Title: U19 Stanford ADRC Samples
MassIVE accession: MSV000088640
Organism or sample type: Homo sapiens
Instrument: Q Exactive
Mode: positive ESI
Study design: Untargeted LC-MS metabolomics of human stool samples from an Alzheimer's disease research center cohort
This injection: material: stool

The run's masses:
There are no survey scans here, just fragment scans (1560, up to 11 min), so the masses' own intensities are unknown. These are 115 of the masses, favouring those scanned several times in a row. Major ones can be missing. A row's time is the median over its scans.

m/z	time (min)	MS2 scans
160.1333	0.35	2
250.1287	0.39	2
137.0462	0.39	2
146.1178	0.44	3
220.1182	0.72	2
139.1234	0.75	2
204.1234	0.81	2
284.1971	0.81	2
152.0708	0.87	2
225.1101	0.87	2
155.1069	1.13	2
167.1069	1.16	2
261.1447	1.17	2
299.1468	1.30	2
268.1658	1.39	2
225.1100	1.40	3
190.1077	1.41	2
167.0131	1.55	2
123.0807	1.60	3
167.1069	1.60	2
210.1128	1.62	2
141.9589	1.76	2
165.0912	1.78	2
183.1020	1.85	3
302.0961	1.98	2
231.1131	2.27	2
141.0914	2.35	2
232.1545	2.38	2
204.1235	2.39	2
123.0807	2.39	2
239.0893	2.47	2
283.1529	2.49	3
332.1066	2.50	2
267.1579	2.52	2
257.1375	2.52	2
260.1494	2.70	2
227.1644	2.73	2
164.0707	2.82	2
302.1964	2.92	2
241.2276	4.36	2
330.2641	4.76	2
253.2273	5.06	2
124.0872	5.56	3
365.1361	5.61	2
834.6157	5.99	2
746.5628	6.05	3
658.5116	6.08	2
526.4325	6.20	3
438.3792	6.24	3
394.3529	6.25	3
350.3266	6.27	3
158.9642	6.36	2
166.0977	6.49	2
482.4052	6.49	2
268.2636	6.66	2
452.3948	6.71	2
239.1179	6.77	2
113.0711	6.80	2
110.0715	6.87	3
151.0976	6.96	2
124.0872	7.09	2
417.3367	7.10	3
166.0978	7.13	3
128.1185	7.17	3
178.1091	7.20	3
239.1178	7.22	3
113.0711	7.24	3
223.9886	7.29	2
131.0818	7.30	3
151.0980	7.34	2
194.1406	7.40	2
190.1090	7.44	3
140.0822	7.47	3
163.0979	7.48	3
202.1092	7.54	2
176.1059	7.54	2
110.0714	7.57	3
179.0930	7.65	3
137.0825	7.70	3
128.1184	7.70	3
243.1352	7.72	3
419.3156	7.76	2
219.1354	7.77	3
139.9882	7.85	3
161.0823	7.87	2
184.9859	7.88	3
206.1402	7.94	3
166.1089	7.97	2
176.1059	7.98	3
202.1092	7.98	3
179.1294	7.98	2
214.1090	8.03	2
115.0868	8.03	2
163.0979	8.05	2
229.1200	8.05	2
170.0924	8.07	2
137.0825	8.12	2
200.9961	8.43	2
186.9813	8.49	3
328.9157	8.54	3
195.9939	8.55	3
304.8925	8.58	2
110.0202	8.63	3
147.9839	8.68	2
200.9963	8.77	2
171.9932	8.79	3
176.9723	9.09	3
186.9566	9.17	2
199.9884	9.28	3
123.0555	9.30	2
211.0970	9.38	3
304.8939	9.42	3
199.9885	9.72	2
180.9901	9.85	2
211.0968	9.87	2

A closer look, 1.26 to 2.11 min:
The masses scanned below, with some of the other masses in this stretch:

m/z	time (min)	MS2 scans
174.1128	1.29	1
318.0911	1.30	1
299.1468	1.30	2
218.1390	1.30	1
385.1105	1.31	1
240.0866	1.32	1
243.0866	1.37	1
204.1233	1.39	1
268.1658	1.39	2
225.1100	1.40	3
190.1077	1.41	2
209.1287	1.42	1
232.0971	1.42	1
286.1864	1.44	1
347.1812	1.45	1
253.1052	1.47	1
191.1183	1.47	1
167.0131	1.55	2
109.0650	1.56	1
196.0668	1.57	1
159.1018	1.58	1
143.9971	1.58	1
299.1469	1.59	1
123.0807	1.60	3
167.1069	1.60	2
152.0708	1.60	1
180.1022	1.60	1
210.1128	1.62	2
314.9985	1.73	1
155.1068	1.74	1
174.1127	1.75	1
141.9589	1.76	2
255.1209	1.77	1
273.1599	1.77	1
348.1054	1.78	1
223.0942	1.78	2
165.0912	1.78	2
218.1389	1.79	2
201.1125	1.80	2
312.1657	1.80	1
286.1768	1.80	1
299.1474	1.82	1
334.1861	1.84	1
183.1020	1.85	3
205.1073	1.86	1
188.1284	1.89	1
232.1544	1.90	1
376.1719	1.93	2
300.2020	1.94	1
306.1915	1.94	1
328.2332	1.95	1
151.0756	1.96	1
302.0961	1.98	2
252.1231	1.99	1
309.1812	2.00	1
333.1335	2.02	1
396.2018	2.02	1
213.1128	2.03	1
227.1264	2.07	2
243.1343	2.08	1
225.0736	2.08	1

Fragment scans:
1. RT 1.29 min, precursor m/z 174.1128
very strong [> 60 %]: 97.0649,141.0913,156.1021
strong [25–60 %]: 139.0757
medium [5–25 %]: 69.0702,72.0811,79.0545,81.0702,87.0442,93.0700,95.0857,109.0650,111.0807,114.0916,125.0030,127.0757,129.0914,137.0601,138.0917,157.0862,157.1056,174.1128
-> Ion formula C8H16NO3+; adduct and structure open.
Fragment ions:
  69.0702: C5H9+
  72.0811: C4H10N+
  79.0545: C6H7+
  81.0702: C6H9+ (C2H7NO3 lost)
  87.0442: C4H7O2+ (C4H9NO lost)
  93.0700: C7H9+
  95.0857: C7H11+ (CH5NO3 lost)
  97.0649: C6H9O+ (C2H7NO2 lost)
  109.0650: C7H9O+
  111.0807: C7H11O+ (CH5NO2 lost)
  114.0916: C6H12NO+ (C2H4O2 lost)
  127.0757: C7H11O2+ (CH5NO lost)
  129.0914: C7H13O2+ (CH3NO lost)
  138.0917: C8H12NO+ (2 H2O lost)
  139.0757: C8H11O2+ (H2O + NH3 lost)
  156.1021: C8H14NO2+ (H2O lost)
  157.0862: C8H13O3+ (NH3 lost)
  174.1128: C8H16NO3+ precursor

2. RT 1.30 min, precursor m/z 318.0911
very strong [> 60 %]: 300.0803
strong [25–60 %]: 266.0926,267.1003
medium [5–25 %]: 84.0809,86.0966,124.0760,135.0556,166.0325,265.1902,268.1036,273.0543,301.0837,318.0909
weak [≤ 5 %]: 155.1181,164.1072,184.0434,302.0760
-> Formula only (level 4): C15H15N3O3S, [M+H]+.
Fragment ions:
  84.0809: C5H10N+
  124.0760: C7H10NO+
  135.0556: C7H7N2O+
  166.0325: C8H8NOS+
  184.0434: C8H10NO2S+
  266.0926: C15H12N3O2+
  267.1003: C15H13N3O2+•
  300.0803: C15H14N3O2S+ (H2O lost)
  318.0909: C15H16N3O3S+ precursor

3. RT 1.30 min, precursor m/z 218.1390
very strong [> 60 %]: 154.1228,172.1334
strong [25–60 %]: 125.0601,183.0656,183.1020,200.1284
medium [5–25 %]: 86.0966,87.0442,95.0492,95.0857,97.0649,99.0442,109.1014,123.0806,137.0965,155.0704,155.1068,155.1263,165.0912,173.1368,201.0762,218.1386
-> Ion formula C10H20NO4+; adduct and structure open.
Fragment ions:
  86.0966: C5H12N+
  87.0442: C4H7O2+
  95.0492: C6H7O+
  95.0857: C7H11+
  97.0649: C6H9O+
  99.0442: C5H7O2+
  109.1014: C8H13+
  123.0806: C8H11O+
  125.0601: C7H9O2+
  137.0965: C9H13O+
  154.1228: C9H16NO+ (CH2O2 + H2O lost)
  155.0704: C8H11O3+
  155.1068: C9H15O2+ (CH5NO2 lost)
  165.0912: C10H13O2+ (2 H2O + NH3 lost)
  172.1334: C9H18NO2+ (CH2O2 lost)
  183.1020: C10H15O3+ (H2O + NH3 lost)
  200.1284: C10H18NO3+ (H2O lost)
  218.1386: C10H20NO4+ precursor

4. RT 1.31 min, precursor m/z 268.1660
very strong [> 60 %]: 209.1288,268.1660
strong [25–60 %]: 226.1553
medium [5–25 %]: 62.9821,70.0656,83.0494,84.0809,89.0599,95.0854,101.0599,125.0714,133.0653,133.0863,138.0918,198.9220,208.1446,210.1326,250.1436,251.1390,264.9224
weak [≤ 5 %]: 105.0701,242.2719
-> Ion formula C13H22N3O3+; adduct and structure open.
Fragment ions:
  70.0656: C4H8N+
  83.0494: C5H7O+
  84.0809: C5H10N+
  95.0854: C7H11+
  101.0599: C5H9O2+
  105.0701: C8H9+
  125.0714: C6H9N2O+
  133.0653: C9H9O+
  138.0918: C8H12NO+
  208.1446: C11H18N3O+ (C2H4O2 lost)
  209.1288: C11H17N2O2+ (C2H5NO lost)
  226.1553: C11H20N3O2+ (C2H2O lost)
  251.1390: C13H19N2O3+ (NH3 lost)
  268.1660: C13H22N3O3+ precursor

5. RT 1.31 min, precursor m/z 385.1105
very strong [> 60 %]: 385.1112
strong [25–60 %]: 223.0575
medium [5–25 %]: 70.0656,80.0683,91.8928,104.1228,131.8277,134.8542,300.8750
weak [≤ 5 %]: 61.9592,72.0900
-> Precursor loses C6H10O5 to 223.0575. Low-mass fragments fit 70.0656 C4H8N+. Commonly read as 70.0656 (proline immonium), though other structures fit. No confident formula. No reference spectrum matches.

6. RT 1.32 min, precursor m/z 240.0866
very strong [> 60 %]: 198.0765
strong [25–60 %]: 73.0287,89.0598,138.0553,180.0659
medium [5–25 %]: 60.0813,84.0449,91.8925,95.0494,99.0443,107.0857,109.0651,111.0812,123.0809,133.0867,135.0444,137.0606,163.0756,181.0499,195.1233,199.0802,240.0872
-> Best ion formula, uncertain: C11H14NO5+.
Fragment ions:
  60.0813: C3H10N+
  73.0287: C3H5O2+
  84.0449: C4H6NO+
  89.0598: C4H9O2+
  95.0494: C6H7O+
  99.0443: C5H7O2+
  107.0857: C8H11+
  109.0651: C7H9O+
  111.0812: C7H11O+
  123.0809: C8H11O+
  135.0444: C8H7O2+
  137.0606: C8H9O2+
  138.0553: C7H8NO2+
  163.0756: C10H11O2+ (CH3NO3 lost)
  180.0659: C9H10NO3+ (C2H4O2 lost)
  181.0499: C9H9O4+ (C2H5NO lost)
  198.0765: C9H12NO4+ (C2H2O lost)
  240.0872: C11H14NO5+ precursor

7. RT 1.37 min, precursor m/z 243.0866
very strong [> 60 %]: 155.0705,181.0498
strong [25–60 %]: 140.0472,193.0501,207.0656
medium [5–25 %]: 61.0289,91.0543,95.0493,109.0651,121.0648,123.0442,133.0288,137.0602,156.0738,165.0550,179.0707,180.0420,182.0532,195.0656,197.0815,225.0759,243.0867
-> Ion C11H15O6+, likely [M+H]+ of C11H14O6; structure open. Class: Organooxygen compounds.
Fragment ions:
  61.0289: C2H5O2+
  91.0543: C7H7+
  95.0493: C6H7O+
  109.0651: C7H9O+
  121.0648: C8H9O+
  123.0442: C7H7O2+
  133.0288: C8H5O2+
  137.0602: C8H9O2+
  140.0472: C7H8O3+•
  155.0705: C8H11O3+ (C3H4O3 lost)
  165.0550: C9H9O3+ (C2H6O3 lost)
  179.0707: C10H11O3+ (CH2O2 + H2O lost)
  181.0498: C9H9O4+ (C2H6O2 lost)
  193.0501: C10H9O4+
  195.0656: C10H11O4+ (CH4O2 lost)
  197.0815: C10H13O4+ (CH2O2 lost)
  207.0656: C11H11O4+ (2 H2O lost)
  225.0759: C11H13O5+ (H2O lost)
  243.0867: C11H15O6+ precursor
Possible structures for C11H14O6 [M+H]+ (probability):
  2,3-dihydroxy-1-(4-hydroxy-3,5-dimethoxyphenyl)propan-1-one, COc1cc(C(=O)C(O)CO)cc(OC)c1O, p=0.48
  methyl 2-hydroxy-2-(4-hydroxy-3,5-dimethoxyphenyl)acetate, COC(=O)C(O)c1cc(OC)c(O)c(OC)c1, p=0.04
  other, p=0.48

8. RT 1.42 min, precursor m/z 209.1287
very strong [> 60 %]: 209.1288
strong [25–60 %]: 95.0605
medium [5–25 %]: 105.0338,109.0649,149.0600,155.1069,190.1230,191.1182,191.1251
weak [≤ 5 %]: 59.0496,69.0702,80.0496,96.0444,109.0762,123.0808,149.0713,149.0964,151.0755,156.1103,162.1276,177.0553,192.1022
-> Ion formula C11H17N2O2+; adduct and structure open.
Fragment ions:
  59.0496: C3H7O+
  69.0702: C5H9+
  80.0496: C5H6N+
  95.0605: C5H7N2+
  96.0444: C5H6NO+
  105.0338: C7H5O+
  109.0649: C7H9O+
  109.0762: C6H9N2+
  123.0808: C8H11O+ (C3H6N2O lost)
  149.0600: C9H9O2+ (C2H8N2 lost)
  149.0713: C8H9N2O+ (C3H8O lost)
  149.0964: C10H13O+ (CH4N2O lost)
  151.0755: C9H11O2+ (C2H6N2 lost)
  155.1069: C9H15O2+ (C2H2N2 lost)
  191.1182: C11H15N2O+ (H2O lost)
  192.1022: C11H14NO2+ (NH3 lost)
  209.1288: C11H17N2O2+ precursor

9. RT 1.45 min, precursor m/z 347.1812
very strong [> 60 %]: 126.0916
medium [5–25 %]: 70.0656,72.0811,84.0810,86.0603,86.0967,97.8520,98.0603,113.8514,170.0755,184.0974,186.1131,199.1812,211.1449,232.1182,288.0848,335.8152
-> Candidate ion formulas, none certain: C15H27N2O7+, score 0.65. Top candidate: [M+H]+ of C15H26N2O7. If C15H27N2O7+: assigned ions: 232.1182 C10H18NO5+, 211.1449 C11H19N2O2+, 199.1812 C11H23N2O+, 186.1131 C9H16NO3+, 184.0974 C9H14NO3+, 126.0916 C7H12NO+, 98.0603 C5H8NO+, 86.0967 C5H12N+, 86.0603 C4H8NO+, 84.0810 C5H10N+, 72.0811 C4H10N+, 70.0656 C4H8N+. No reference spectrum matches.

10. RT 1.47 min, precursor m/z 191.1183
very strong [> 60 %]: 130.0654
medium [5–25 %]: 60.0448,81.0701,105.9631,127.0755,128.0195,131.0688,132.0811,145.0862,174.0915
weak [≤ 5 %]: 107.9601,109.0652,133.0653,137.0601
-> Ion formula C11H15N2O+; adduct and structure open. Class: Indoles and derivatives.
Fragment ions:
  60.0448: C2H6NO+
  81.0701: C6H9+
  109.0652: C7H9O+ (C4H6N2 lost)
  130.0654: C9H8N+ (C2H7NO lost)
  132.0811: C9H10N+ (C2H5NO lost)
  133.0653: C9H9O+ (C2H6N2 lost)
  174.0915: C11H12NO+ (NH3 lost)

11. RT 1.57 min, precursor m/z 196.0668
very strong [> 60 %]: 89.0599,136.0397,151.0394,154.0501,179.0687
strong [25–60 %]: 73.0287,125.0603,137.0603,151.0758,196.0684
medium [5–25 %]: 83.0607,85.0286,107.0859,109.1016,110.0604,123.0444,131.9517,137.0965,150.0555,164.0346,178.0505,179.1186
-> Low-mass fragments fit 83.0607 C4H7N2+. No confident formula. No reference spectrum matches.

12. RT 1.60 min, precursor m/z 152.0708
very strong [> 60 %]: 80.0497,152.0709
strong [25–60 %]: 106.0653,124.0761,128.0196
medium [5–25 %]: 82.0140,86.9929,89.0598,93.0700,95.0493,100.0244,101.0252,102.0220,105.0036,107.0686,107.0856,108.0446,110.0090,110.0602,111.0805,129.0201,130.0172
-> Ion formula C8H10NO2+; adduct and structure open. May be an in-source fragment.
Fragment ions:
  80.0497: C5H6N+ (C3H4O2 lost)
  93.0700: C7H9+ (CHNO2 lost)
  95.0493: C6H7O+ (C2H3NO lost)
  106.0653: C7H8N+ (CH2O2 lost)
  108.0446: C6H6NO+ (C2H4O lost)
  110.0602: C6H8NO+ (C2H2O lost)
  124.0761: C7H10NO+ (CO lost)
  152.0709: C8H10NO2+ precursor

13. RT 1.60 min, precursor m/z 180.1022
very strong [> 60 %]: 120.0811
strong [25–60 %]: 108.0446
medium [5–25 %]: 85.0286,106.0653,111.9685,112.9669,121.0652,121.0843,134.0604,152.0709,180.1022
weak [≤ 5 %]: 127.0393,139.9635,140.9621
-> Methyl l-phenylalaninate, COC(=O)C(N)Cc1ccccc1; C10H13NO2, [M+H]+. No standard was run. Class: Carboxylic acids and derivatives.
Fragment ions:
  85.0286: C4H5O2+ (C6H9N lost)
  106.0653: C7H8N+ (C3H6O2 lost)
  108.0446: C6H6NO+ (C4H8O lost)
  120.0811: C8H10N+ phenylalanine immonium
  121.0652: C8H9O+ (C2H5NO lost)
  134.0604: C8H8NO+ (C2H6O lost)
  152.0709: C8H10NO2+ (C2H4 lost)
  180.1022: C10H14NO2+ precursor
Possible structures for C10H13NO2 [M+H]+ (probability):
  Methyl l-phenylalaninate, COC(=O)C(N)Cc1ccccc1, p=0.91
  other, p=0.09

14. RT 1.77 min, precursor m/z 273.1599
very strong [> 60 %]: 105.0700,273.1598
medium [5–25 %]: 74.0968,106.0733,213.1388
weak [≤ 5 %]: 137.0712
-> Best ion formula, uncertain: C16H21N2O2+.
Fragment ions:
  74.0968: C4H12N+
  105.0700: C8H9+
  213.1388: C14H17N2+ (C2H4O2 lost)
  273.1598: C16H21N2O2+ precursor

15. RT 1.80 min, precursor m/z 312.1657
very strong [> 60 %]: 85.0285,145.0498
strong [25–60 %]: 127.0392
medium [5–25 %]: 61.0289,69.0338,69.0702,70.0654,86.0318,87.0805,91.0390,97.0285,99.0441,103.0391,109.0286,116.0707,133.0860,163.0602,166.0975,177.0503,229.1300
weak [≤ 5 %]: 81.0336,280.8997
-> Ion C12H26NO8+, likely [M+NH4]+ of C12H22O8; structure open.
Fragment ions:
  61.0289: C2H5O2+
  69.0338: C4H5O+
  69.0702: C5H9+
  81.0336: C5H5O+
  85.0285: C4H5O2+
  87.0805: C5H11O+
  91.0390: C3H7O3+
  97.0285: C5H5O2+
  99.0441: C5H7O2+
  103.0391: C4H7O3+
  109.0286: C6H5O2+
  127.0392: C6H7O3+
  133.0860: C6H13O3+
  145.0498: C6H9O4+
  163.0602: C6H11O5+

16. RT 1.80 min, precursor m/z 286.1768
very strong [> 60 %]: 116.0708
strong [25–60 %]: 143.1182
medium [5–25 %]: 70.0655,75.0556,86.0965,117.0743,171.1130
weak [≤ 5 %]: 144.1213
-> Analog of Valylproline (CC(C)C(N)C(=O)N1CCCC1C(=O)O); mass difference +71.0371, +C3H5NO. 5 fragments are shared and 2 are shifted. So [M+H]+ of C13H23N3O4. The link is tentative.
Fragment ions:
  70.0655: C4H8N+
  86.0965: C5H12N+
  116.0708: C5H10NO2+
  143.1182: C7H15N2O+

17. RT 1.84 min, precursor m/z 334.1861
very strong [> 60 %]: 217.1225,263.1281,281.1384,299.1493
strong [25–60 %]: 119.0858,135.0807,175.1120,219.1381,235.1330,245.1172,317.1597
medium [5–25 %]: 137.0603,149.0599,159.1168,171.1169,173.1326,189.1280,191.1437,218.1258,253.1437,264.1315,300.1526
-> Ion formula C15H28NO7+; adduct and structure open.
Fragment ions:
  119.0858: C9H11+
  135.0807: C9H11O+
  137.0603: C8H9O2+
  149.0599: C9H9O2+
  159.1168: C12H15+
  171.1169: C13H15+
  173.1326: C13H17+
  175.1120: C12H15O+
  189.1280: C13H17O+
  191.1437: C13H19O+
  217.1225: C14H17O2+
  219.1381: C14H19O2+
  235.1330: C14H19O3+
  245.1172: C15H17O3+
  253.1437: C14H21O4+
  263.1281: C15H19O4+
  281.1384: C15H21O5+ (2 H2O + NH3 lost)
  299.1493: C15H23O6+ (H2O + NH3 lost)
  317.1597: C15H25O7+ (NH3 lost)

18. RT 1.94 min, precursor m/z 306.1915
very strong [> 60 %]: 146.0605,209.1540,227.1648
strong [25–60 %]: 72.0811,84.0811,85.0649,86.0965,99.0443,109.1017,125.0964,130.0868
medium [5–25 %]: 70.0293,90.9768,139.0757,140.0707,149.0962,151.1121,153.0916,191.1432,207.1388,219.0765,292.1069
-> Ion formula C14H28NO6+; adduct and structure open.
Fragment ions:
  85.0649: C5H9O+
  99.0443: C5H7O2+
  109.1017: C8H13+
  125.0964: C8H13O+
  139.0757: C8H11O2+
  149.0962: C10H13O+
  151.1121: C10H15O+
  153.0916: C9H13O2+
  191.1432: C13H19O+
  207.1388: C13H19O2+
  209.1540: C13H21O2+
  227.1648: C13H23O3+ (CH5NO3 lost)

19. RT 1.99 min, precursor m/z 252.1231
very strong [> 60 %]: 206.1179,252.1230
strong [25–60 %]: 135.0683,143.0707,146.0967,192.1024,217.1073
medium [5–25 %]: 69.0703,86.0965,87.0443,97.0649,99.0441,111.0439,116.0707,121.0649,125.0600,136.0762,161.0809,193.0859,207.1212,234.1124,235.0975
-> Ion C13H18NO4+, likely [M+H]+ of C13H17NO4; structure open.
Fragment ions:
  69.0703: C5H9+
  86.0965: C5H12N+
  87.0443: C4H7O2+
  97.0649: C6H9O+
  99.0441: C5H7O2+
  111.0439: C6H7O2+
  116.0707: C5H10NO2+
  121.0649: C8H9O+
  125.0600: C7H9O2+
  135.0683: C8H9NO+•
  136.0762: C8H10NO+
  143.0707: C7H11O3+
  146.0967: C10H12N+
  161.0809: C7H13O4+ (C6H5N lost)
  192.1024: C11H14NO2+ (C2H4O2 lost)
  193.0859: C11H13O3+ (C2H5NO lost)
  206.1179: C12H16NO2+ (CH2O2 lost)
  234.1124: C13H16NO3+ (H2O lost)
  235.0975: C13H15O4+ (NH3 lost)
  252.1230: C13H18NO4+ precursor
Possible structures for C13H17NO4 [M+H]+ (probability):
  O=C(O)CCCCCC(=O)Nc1ccccc1O (in silico), p=0.09
  Tyr-C4:0, CCCC(=O)NC(Cc1ccc(O)cc1)C(=O)O, p=0.04
  COC(=O)C=C(C)NC(C(=O)O)C1=CCC=CC1, p=0.04
  other, p=0.83

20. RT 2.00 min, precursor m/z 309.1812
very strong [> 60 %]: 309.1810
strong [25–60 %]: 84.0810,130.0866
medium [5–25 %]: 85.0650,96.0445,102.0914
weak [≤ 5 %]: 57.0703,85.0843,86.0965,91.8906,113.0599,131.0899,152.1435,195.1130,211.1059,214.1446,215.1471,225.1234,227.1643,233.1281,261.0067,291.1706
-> Best ion formula, uncertain: C16H25N2O4+.
Fragment ions:
  57.0703: C4H9+
  84.0810: C5H10N+
  85.0650: C5H9O+
  86.0965: C5H12N+
  96.0445: C5H6NO+
  102.0914: C5H12NO+
  130.0866: C6H12NO2+
  152.1435: C10H18N+
  195.1130: C10H15N2O2+
  214.1446: C11H20NO3+ (C5H5NO lost)
  225.1234: C11H17N2O3+ (C5H8O lost)
  227.1643: C13H23O3+ (C3H2N2O lost)
  309.1810: C16H25N2O4+ precursor

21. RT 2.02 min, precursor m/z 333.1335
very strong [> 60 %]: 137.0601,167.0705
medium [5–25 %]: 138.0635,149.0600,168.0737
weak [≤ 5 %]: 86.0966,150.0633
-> Level 3: related to the [M+H]+ ion of Epiafzelechin Trimethyl Ether, COc1ccc(C2Oc3cc(OC)cc(OC)c3CC2O)cc1, with +O (+15.9949 Da). 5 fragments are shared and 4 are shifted. Ion C18H21O6+, neutral C18H20O6. The formula is firmer than the structure.
Fragment ions:
  137.0601: C8H9O2+
  167.0705: C9H11O3+

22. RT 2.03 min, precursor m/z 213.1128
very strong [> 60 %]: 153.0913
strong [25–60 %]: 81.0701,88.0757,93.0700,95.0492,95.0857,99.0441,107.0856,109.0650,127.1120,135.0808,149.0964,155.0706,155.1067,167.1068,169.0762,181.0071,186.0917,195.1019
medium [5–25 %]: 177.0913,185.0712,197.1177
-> Ion formula C11H17O4+; adduct and structure open.
Fragment ions:
  81.0701: C6H9+
  93.0700: C7H9+
  95.0492: C6H7O+
  95.0857: C7H11+
  99.0441: C5H7O2+
  107.0856: C8H11+
  109.0650: C7H9O+
  127.1120: C8H15O+ (C3H2O3 lost)
  135.0808: C9H11O+ (C2H6O3 lost)
  149.0964: C10H13O+ (CH2O2 + H2O lost)
  153.0913: C9H13O2+ (C2H4O2 lost)
  155.0706: C8H11O3+ (C3H6O lost)
  155.1067: C9H15O2+ (C2H2O2 lost)
  167.1068: C10H15O2+ (CH2O2 lost)
  177.0913: C11H13O2+ (2 H2O lost)
  195.1019: C11H15O3+ (H2O lost)

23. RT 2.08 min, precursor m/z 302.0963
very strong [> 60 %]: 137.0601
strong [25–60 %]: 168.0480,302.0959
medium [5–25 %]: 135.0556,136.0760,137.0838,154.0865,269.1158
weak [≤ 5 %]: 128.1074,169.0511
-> Ion C15H16N3O2S+, likely [M+H]+ of C15H15N3O2S; structure open. Class: Benzimidazoles.
Fragment ions:
  135.0556: C7H7N2O+
  136.0760: C8H10NO+
  137.0601: C8H9O2+
  154.0865: C8H12NO2+
  168.0480: C8H10NOS+
  302.0959: C15H16N3O2S+ precursor
Possible structures for C15H15N3O2S [M+H]+ (probability):
  Cc1c[nH]c(CSc2nc3ccc(O)cc3[nH]2)c(C)c1=O, p=0.34
  COc1ccnc(CSc2nc3ccc(O)cc3[nH]2)c1C (in silico), p=0.06
  other, p=0.60

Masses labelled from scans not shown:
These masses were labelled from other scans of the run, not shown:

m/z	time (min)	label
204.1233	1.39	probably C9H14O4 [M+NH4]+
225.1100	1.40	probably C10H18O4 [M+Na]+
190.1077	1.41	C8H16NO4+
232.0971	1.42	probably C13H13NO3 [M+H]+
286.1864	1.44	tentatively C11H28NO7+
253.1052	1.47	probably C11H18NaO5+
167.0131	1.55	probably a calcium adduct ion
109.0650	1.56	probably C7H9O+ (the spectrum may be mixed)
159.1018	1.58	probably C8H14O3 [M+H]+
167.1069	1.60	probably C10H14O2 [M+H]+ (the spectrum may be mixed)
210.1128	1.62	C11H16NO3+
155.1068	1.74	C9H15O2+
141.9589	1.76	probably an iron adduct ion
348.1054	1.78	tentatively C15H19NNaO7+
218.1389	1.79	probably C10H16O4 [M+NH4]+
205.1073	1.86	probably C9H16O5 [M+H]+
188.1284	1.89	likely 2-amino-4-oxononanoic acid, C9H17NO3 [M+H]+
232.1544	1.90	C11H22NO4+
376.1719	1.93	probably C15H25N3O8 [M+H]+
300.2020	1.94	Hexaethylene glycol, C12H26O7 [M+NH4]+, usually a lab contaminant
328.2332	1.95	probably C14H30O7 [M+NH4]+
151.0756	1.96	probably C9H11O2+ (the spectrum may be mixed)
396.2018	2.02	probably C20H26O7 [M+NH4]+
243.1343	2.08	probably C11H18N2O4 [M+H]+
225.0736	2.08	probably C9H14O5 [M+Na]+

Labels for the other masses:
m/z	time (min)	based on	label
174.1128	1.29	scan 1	C8H16NO3+
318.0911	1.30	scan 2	probably C15H15N3O3S [M+H]+
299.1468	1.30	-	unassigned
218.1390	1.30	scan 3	C10H20NO4+
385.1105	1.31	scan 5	unassigned
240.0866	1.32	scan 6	tentatively C11H14NO5+
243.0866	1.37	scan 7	probably C11H14O6 [M+H]+
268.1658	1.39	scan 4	C13H22N3O3+
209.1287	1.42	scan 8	C11H17N2O2+
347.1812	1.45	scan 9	unassigned
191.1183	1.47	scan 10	C11H15N2O+
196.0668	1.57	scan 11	unassigned
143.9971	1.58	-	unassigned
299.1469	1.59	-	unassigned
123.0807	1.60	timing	probably [M+H-2H2O]+ of the molecule that gives 159.1018 (C8H14O3)
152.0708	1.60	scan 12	C8H10NO2+
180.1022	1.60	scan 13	Methyl l-phenylalaninate, C10H13NO2 [M+H]+
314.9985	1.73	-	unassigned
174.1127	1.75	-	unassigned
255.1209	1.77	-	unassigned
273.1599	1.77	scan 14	tentatively C16H21N2O2+
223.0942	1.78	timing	probably [M+Na]+ of the molecule that gives 218.1389 (C10H16O4)
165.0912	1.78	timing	probably [M+H-2H2O]+ of the molecule that gives 218.1389 (C10H16O4)
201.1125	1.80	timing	probably [M+H]+ of the molecule that gives 218.1389 (C10H16O4)
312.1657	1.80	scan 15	probably C12H22O8 [M+NH4]+
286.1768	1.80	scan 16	probably C13H23N3O4 [M+H]+
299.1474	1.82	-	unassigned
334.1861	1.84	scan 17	C15H28NO7+
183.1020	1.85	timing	probably [M+H-H2O]+ of the molecule that gives 218.1389 (C10H16O4)
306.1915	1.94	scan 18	C14H28NO6+
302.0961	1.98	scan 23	probably C15H15N3O2S [M+H]+
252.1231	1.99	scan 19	probably C13H17NO4 [M+H]+
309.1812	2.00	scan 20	tentatively C16H25N2O4+
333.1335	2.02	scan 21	probably C18H20O6 [M+H]+
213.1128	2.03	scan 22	C11H17O4+
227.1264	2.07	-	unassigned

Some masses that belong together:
- At 1.58 min, 2 masses probably come from one molecule, C8H14O3: 159.1018 [M+H]+ and 123.0807 [M+H-2H2O]+.
- At 1.79 min, 5 masses probably come from one molecule, C10H16O4: 218.1389 [M+NH4]+, 201.1125 [M+H]+, 223.0942 [M+Na]+, 183.1020 [M+H-H2O]+ and 165.0912 [M+H-2H2O]+.